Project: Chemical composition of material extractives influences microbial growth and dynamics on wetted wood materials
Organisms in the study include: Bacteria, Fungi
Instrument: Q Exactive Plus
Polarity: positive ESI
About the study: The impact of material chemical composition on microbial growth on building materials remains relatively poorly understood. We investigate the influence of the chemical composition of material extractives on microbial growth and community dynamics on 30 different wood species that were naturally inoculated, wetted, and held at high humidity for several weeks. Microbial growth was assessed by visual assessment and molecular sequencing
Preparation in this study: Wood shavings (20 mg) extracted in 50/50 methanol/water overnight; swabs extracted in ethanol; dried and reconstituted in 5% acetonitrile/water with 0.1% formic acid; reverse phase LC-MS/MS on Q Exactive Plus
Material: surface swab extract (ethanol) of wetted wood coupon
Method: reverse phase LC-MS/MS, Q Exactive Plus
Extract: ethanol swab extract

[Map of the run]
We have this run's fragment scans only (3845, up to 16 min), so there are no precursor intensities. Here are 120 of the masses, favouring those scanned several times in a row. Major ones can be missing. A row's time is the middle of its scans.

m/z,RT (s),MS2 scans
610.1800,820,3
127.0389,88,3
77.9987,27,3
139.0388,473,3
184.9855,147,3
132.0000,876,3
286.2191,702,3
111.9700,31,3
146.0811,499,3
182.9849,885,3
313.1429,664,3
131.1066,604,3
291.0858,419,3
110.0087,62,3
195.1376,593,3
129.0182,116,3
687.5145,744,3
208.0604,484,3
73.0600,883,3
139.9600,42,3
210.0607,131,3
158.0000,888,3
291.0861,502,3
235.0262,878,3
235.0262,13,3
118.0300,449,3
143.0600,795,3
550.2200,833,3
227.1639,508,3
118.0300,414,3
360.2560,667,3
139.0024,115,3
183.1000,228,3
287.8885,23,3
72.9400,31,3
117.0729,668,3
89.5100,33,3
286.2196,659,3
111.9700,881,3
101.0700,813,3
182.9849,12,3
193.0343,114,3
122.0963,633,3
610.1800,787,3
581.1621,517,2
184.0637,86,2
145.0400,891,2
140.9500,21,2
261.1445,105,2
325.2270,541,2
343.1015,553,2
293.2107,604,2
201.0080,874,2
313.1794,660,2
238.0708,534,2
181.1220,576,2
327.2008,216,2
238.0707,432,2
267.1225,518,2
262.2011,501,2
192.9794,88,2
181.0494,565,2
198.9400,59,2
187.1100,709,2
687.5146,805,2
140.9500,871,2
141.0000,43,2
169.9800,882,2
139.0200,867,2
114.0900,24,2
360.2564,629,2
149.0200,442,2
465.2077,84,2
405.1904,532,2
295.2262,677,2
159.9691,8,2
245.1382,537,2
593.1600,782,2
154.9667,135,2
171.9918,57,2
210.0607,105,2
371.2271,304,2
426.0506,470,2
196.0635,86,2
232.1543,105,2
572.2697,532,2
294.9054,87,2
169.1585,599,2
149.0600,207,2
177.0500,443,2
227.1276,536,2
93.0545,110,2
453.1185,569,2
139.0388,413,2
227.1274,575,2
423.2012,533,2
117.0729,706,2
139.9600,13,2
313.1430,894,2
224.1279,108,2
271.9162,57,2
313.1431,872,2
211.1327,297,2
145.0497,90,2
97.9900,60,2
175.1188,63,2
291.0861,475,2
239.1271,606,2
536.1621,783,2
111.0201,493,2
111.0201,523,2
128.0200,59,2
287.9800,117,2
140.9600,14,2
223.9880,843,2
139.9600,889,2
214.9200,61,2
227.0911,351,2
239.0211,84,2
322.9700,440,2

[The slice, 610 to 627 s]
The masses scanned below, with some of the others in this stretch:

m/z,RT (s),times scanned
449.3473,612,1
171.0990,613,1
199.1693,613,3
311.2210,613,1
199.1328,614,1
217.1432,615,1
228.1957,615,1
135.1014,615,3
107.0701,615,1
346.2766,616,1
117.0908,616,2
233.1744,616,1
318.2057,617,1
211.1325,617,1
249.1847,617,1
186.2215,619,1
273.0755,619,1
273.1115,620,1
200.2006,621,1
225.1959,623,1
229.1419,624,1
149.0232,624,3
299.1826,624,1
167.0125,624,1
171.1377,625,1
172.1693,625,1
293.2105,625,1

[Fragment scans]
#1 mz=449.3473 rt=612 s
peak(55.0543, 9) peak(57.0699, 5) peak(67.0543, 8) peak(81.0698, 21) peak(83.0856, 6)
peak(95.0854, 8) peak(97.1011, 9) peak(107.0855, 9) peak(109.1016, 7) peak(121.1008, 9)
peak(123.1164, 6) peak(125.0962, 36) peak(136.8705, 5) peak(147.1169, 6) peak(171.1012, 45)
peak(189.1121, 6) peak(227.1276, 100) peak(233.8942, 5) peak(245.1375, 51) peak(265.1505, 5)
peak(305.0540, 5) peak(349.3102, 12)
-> Tentative composition C24H49O7+.
Peak formulas, by exact mass: 55.0543 = C4H7+; 57.0699 = C4H9+; 67.0543 = C5H7+; 81.0698 = C6H9+; 83.0856 = C6H11+; 95.0854 = C7H11+; 97.1011 = C7H13+; 107.0855 = C8H11+; 109.1016 = C8H13+; 121.1008 = C9H13+; 123.1164 = C9H15+; 125.0962 = C8H13O+; 147.1169 = C11H15+; 171.1012 = C9H15O3+; 189.1121 = C9H17O4+; 227.1276 = C12H19O4+; 245.1375 = C12H21O5+; 349.3102 = C23H41O2+

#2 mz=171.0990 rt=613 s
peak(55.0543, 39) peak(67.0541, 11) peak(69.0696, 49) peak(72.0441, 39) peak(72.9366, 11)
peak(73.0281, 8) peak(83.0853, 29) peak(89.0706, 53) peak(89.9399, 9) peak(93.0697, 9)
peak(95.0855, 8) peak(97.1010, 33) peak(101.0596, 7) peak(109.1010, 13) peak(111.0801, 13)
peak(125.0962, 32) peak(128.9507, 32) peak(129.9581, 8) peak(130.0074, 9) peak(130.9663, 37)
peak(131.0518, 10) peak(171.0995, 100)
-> The ion is C7H16NaO3+. Another ion of the same compound would help confirm this.

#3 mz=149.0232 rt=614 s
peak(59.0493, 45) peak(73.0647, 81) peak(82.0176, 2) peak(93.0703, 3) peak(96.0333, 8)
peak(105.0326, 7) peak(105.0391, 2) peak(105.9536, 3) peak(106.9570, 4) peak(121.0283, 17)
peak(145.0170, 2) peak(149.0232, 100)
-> Tentative composition C8H5O3+. This scan alone may not settle the call.

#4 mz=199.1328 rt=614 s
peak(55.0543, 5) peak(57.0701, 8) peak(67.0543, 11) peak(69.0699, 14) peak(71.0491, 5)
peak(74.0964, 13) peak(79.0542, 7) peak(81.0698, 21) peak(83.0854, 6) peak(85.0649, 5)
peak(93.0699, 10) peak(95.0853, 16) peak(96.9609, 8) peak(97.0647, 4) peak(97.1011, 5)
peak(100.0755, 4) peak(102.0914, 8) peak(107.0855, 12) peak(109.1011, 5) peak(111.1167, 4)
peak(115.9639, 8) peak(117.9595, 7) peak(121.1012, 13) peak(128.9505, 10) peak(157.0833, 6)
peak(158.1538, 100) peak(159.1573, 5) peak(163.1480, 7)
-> Tentative composition C11H19O3+. Much of the strong signal is not assigned to this ion.

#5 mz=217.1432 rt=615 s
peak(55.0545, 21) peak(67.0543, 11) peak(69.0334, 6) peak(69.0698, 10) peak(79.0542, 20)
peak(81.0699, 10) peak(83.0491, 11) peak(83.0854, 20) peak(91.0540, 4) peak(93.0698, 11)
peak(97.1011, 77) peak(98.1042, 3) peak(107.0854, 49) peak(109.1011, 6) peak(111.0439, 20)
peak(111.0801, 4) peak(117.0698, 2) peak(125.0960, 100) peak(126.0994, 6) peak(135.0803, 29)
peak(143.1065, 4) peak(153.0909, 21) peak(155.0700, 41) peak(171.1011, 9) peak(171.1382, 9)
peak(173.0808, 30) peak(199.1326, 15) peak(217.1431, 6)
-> Tentatively 10-Methoxy-10-oxodecanoic acid, COC(=O)CCCCCCCCC(=O)O or a related isomer (C11H20O4, [M+H]+).
Peak formulas, by exact mass: 55.0545 = C4H7+; 67.0543 = C5H7+; 69.0334 = C4H5O+; 69.0698 = C5H9+; 79.0542 = C6H7+; 81.0699 = C6H9+; 83.0491 = C5H7O+; 83.0854 = C6H11+; 93.0698 = C7H9+; 97.1011 = C7H13+; 107.0854 = C8H11+; 109.1011 = C8H13+; 111.0439 = C6H7O2+; 111.0801 = C7H11O+; 125.0960 = C8H13O+ (loss of C3H8O3); 135.0803 = C9H11O+; 143.1065 = C8H15O2+ (loss of C3H6O2); 153.0909 = C9H13O2+; 155.0700 = C8H11O3+; 171.1011 = C9H15O3+ (loss of C2H6O); 171.1382 = C10H19O2+ (loss of CH2O2); 173.0808 = C8H13O4+ (loss of C3H8); 199.1326 = C11H19O3+ (loss of H2O); 217.1431 = precursor

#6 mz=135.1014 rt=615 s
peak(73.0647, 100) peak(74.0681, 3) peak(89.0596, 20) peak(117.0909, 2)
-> Likely 2-(2-Ethoxyethoxy)ethanol, CCOCCOCCO (C6H14O3, [M+H]+).
Peak formulas, by exact mass: 73.0647 = C4H9O+ (piece *CCOCC); 89.0596 = C4H9O2+ (loss of C2H6O)
Chance of each structure for C6H14O3 [M+H]+: 2-(2-Ethoxyethoxy)ethanol, CCOCCOCCO (0.80); none of these (0.20)

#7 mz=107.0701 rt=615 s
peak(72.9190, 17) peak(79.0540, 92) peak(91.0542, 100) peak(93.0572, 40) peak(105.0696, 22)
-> The ion is C4H11O3+. Much of the strong signal is not assigned to this ion.

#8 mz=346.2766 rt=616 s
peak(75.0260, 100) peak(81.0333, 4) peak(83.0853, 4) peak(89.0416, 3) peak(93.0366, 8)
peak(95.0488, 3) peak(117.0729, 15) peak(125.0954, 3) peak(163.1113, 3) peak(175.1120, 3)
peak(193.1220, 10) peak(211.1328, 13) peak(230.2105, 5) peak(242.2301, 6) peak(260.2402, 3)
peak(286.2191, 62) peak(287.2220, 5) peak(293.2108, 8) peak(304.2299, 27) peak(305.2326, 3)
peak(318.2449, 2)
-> Mass differences fit C3H6 to 304.2299. Tentative formulas, best first: C19H40NO2S+, score 0.09. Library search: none.

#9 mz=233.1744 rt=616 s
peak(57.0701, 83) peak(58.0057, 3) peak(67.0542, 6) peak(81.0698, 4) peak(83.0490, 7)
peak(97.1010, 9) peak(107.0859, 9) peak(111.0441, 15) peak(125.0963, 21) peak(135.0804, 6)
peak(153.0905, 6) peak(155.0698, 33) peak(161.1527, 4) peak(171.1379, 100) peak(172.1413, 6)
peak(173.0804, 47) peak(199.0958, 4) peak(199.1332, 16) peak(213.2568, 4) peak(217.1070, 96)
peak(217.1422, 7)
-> C12H25O4+; most likely C12H24O4 as [M+H]+. No structure assigned. Likely class: Fatty Acyls.
Peak formulas, by exact mass: 57.0701 = C4H9+; 67.0542 = C5H7+; 81.0698 = C6H9+; 83.0490 = C5H7O+; 97.1010 = C7H13+; 107.0859 = C8H11+; 111.0441 = C6H7O2+; 125.0963 = C8H13O+; 135.0804 = C9H11O+; 153.0905 = C9H13O2+; 161.1527 = C9H21O2+ (loss of C3H4O2); 171.1379 = C10H19O2+ (loss of C2H6O2); 199.1332 = C11H19O3+; 217.1422 = C11H21O4+ (loss of CH4)
Chance of each structure for C12H24O4 [M+H]+: 2-(2-hydroxyethoxy)ethyl octanoate, CCCCCCCC(=O)OCCOCCO (0.13); 2-(2-hydroxyethoxy)ethyl 2-ethylhexanoate, CCCCC(CC)C(=O)OCCOCCO (0.04); none of these (0.83)

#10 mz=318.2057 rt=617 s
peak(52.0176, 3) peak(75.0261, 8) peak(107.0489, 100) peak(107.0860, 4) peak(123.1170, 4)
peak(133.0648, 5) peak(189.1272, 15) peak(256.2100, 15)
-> Tentative composition C19H28NO3+. This scan alone may not settle the call.
Peak formulas, by exact mass: 107.0489 = C7H7O+; 107.0860 = C8H11+; 123.1170 = C9H15+; 133.0648 = C9H9O+; 189.1272 = C13H17O+

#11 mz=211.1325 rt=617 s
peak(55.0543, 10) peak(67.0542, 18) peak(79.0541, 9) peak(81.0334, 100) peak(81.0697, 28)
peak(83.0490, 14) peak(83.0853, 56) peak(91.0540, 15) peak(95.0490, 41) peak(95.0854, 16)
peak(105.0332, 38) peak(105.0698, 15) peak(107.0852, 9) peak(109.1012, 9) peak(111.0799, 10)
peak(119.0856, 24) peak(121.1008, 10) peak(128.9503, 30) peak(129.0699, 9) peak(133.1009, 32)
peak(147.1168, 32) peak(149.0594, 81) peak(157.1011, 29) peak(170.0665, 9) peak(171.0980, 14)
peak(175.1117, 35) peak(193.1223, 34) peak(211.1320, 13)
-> C12H19O3+; most likely C12H18O3 as [M+H]+. No structure assigned.
Peak formulas, by exact mass: 55.0543 = C4H7+; 67.0542 = C5H7+; 79.0541 = C6H7+; 81.0334 = C5H5O+; 81.0697 = C6H9+; 83.0490 = C5H7O+; 83.0853 = C6H11+; 91.0540 = C7H7+; 95.0490 = C6H7O+; 95.0854 = C7H11+; 105.0332 = C7H5O+; 105.0698 = C8H9+; 107.0852 = C8H11+; 109.1012 = C8H13+; 111.0799 = C7H11O+; 119.0856 = C9H11+ (loss of C3H8O3); 121.1008 = C9H13+ (loss of C3H6O3); 129.0699 = C10H9+; 133.1009 = C10H13+ (loss of C2H6O3); 147.1168 = C11H15+ (loss of CH2O2 + H2O); 149.0594 = C9H9O2+; 157.1011 = C12H13+ (loss of 3 H2O); 175.1117 = C12H15O+ (loss of 2 H2O); 193.1223 = C12H17O2+ (loss of H2O); 211.1320 = precursor
Chance of each structure for C12H18O3 [M+H]+: 2-furan-octanoic acid, O=C(O)CCCCCCCc1ccco1 (0.11); none of these (0.89)

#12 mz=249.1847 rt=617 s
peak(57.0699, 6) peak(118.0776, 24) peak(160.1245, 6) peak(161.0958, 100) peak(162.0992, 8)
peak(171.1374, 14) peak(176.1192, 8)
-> The ion is C16H25O2+. Possibly formed in the source.
Peak formulas, by exact mass: 57.0699 = C4H9+; 161.0958 = C11H13O+ (loss of C5H12O); 171.1374 = C10H19O2+ (loss of C6H6)

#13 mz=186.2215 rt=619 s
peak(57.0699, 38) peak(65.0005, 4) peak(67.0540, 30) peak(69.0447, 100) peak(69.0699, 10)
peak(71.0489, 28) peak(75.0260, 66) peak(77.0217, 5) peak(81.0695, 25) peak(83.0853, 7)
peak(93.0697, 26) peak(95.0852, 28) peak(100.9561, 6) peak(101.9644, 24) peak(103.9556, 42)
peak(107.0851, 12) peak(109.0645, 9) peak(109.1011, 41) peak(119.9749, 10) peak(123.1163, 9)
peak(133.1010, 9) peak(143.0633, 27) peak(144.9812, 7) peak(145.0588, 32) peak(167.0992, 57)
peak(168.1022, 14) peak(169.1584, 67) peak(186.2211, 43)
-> Tentative composition C12H28N+. This scan alone may not settle the call. Much of the strong signal is not assigned to this ion.

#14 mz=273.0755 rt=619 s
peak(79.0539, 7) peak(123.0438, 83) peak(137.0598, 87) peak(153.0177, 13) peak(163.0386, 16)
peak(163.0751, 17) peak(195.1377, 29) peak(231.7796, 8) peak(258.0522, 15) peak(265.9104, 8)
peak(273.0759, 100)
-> The ion is C15H13O5+.
Peak formulas, by exact mass: 79.0539 = C6H7+; 123.0438 = C7H7O2+; 137.0598 = C8H9O2+; 153.0177 = C7H5O4+; 163.0386 = C9H7O3+; 273.0759 = precursor

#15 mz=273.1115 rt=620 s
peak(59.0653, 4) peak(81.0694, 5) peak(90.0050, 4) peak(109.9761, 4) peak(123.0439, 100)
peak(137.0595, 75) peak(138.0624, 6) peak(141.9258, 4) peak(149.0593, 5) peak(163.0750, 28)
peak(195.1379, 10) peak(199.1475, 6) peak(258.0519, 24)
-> The ion is C16H17O4+.
Peak formulas, by exact mass: 81.0694 = C6H9+; 123.0439 = C7H7O2+; 137.0595 = C8H9O2+; 149.0593 = C9H9O2+; 163.0750 = C10H11O2+

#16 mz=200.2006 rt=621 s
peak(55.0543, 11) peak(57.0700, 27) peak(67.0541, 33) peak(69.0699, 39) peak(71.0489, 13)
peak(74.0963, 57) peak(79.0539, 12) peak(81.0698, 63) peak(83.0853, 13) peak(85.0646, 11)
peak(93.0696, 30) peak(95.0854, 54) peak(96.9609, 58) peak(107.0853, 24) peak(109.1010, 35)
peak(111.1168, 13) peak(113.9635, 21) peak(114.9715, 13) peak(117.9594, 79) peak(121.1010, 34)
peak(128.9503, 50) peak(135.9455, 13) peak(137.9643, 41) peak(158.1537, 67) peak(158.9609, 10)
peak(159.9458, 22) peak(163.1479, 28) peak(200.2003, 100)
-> C12H26NO+; most likely C12H25NO as [M+H]+. No structure assigned.
Peak formulas, by exact mass: 55.0543 = C4H7+; 57.0700 = C4H9+; 67.0541 = C5H7+; 69.0699 = C5H9+; 71.0489 = C4H7O+; 74.0963 = C4H12N+; 79.0539 = C6H7+; 81.0698 = C6H9+; 83.0853 = C6H11+; 85.0646 = C5H9O+; 93.0696 = C7H9+; 95.0854 = C7H11+; 107.0853 = C8H11+; 109.1010 = C8H13+; 111.1168 = C8H15+ (loss of C4H11NO); 158.1537 = C9H20NO+ (loss of C3H6); 200.2003 = precursor
Chance of each structure for C12H25NO [M+H]+: N,N-diethyloctanamide, CCCCCCCC(=O)N(CC)CC (0.16); none of these (0.84)

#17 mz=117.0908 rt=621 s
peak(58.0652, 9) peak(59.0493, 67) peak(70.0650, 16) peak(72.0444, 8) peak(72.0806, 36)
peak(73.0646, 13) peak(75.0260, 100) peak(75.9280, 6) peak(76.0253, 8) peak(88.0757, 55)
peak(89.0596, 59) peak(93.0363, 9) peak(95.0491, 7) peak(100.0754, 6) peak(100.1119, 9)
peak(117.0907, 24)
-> The ion at 59.0493 would be the monomer if this is a proton-bound dimer. Mass differences fit C2H4 to 89.0596. By mass alone: 89.0596 C4H9O2+, 88.0757 C4H10NO+, 72.0806 C4H10N+, 72.0444 C3H6NO+, 70.0650 C4H8N+, 59.0493 C3H7O+, 58.0652 C3H8N+. Possible markers: 89.0596 (polyethylene glycol unit), 70.0650 (proline immonium). No formula scored well. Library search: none.

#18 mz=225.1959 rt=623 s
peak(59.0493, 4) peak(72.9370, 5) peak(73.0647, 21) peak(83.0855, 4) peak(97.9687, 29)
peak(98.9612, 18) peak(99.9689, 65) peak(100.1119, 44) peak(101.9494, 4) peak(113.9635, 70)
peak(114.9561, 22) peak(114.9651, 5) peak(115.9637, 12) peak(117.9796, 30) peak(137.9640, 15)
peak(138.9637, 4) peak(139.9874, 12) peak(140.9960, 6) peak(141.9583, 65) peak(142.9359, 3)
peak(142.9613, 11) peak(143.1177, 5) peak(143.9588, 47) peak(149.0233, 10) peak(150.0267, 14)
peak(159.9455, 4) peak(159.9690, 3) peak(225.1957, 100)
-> Tentative composition C13H25N2O+. Much of the strong signal is not assigned to this ion.

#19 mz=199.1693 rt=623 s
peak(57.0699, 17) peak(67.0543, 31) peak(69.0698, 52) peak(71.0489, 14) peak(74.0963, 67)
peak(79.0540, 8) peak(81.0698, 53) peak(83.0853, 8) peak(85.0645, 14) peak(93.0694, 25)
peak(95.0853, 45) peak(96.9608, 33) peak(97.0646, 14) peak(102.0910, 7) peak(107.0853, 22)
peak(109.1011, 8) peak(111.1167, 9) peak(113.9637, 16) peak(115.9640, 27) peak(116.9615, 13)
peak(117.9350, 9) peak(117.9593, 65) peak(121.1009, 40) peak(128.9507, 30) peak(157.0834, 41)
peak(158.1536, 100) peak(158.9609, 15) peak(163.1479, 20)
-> C12H23O2+; most likely C12H22O2 as [M+H]+. No structure assigned. Much of the strong signal is not assigned to this ion.

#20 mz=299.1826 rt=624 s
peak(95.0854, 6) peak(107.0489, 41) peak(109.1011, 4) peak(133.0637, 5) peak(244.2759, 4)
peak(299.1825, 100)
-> Tentative formulas, best first: C16H27O5+, score 0.15. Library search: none.

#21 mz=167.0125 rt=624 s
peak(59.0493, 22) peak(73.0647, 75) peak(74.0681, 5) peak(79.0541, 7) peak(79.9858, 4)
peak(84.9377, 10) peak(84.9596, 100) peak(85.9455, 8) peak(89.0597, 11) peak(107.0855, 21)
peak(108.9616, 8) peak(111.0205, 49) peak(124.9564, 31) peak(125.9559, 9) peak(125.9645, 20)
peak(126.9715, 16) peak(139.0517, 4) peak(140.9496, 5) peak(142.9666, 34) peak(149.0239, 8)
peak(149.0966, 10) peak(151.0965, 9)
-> By mass alone: 59.0493 C3H7O+. No formula scored well. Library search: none.

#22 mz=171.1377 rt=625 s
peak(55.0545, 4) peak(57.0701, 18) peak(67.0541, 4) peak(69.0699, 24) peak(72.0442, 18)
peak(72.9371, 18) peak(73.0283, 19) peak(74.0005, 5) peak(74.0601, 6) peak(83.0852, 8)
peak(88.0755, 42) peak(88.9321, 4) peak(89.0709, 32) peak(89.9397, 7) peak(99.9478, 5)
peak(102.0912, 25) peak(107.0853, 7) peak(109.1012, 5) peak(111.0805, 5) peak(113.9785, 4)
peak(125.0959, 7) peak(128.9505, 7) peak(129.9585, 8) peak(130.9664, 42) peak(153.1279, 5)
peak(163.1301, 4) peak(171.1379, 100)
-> C10H19O2+; most likely C10H18O2 as [M+H]+. No structure assigned.

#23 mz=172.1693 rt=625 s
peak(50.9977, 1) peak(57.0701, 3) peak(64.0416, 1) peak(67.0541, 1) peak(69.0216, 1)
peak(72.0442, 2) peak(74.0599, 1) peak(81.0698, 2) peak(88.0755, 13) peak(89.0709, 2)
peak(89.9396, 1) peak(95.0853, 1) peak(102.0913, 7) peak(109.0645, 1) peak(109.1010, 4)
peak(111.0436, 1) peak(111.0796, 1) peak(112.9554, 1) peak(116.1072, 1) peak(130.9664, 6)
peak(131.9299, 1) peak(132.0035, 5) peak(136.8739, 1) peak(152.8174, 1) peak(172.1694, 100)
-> C10H22NO+; most likely C10H21NO as [M+H]+. No structure assigned.
Peak formulas, by exact mass: 57.0701 = C4H9+; 67.0541 = C5H7+; 72.0442 = C3H6NO+; 74.0599 = C3H8NO+ (loss of C7H14); 81.0698 = C6H9+; 88.0755 = C4H10NO+ (loss of C6H12); 95.0853 = C7H11+; 102.0913 = C5H12NO+ (loss of C5H10); 109.1010 = C8H13+; 116.1072 = C6H14NO+ (loss of C4H8); 172.1694 = precursor
Chance of each structure for C10H21NO [M+H]+: Decanamide, CCCCCCCCCC(N)=O (0.23); none of these (0.77)

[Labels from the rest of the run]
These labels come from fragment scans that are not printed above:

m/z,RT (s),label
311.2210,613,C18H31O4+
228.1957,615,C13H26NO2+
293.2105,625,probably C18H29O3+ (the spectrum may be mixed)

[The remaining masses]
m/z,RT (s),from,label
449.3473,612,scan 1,tentatively C24H49O7+
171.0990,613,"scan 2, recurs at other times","probably C7H16NaO3+ (perhaps background, or a peak's tail)"
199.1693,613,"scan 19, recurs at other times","probably C12H22O2 [M+H]+ (the spectrum may be mixed) (perhaps background, or a peak's tail)"
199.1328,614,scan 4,tentatively C11H19O3+ (the spectrum may be mixed)
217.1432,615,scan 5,"tentatively 10-Methoxy-10-oxodecanoic acid or an isomer, C11H20O4 [M+H]+, usually a lab contaminant"
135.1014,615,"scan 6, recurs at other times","likely 2-(2-Ethoxyethoxy)ethanol, C6H14O3 [M+H]+, usually a lab contaminant (perhaps background, or a peak's tail)"
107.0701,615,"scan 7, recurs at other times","probably C4H11O3+ (the spectrum may be mixed) (perhaps background, or a peak's tail)"
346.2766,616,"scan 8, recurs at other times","unknown (perhaps background, or a peak's tail)"
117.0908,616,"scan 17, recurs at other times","unknown (perhaps background, or a peak's tail)"
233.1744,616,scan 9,probably C12H24O4 [M+H]+
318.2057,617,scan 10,tentatively C19H28NO3+
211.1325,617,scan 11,probably C12H18O3 [M+H]+
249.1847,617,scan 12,C16H25O2+
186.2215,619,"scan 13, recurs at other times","tentatively C12H28N+ (the spectrum may be mixed) (perhaps background, or a peak's tail)"
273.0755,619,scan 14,C15H13O5+
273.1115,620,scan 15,C16H17O4+
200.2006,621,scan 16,probably C12H25NO [M+H]+
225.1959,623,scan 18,tentatively C13H25N2O+ (the spectrum may be mixed)
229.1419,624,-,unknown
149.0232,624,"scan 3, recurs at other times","tentatively C8H5O3+ (perhaps background, or a peak's tail)"
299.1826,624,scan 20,unknown
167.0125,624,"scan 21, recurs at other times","unknown (perhaps background, or a peak's tail)"
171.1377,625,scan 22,probably C10H18O2 [M+H]+
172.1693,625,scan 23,probably C10H21NO [M+H]+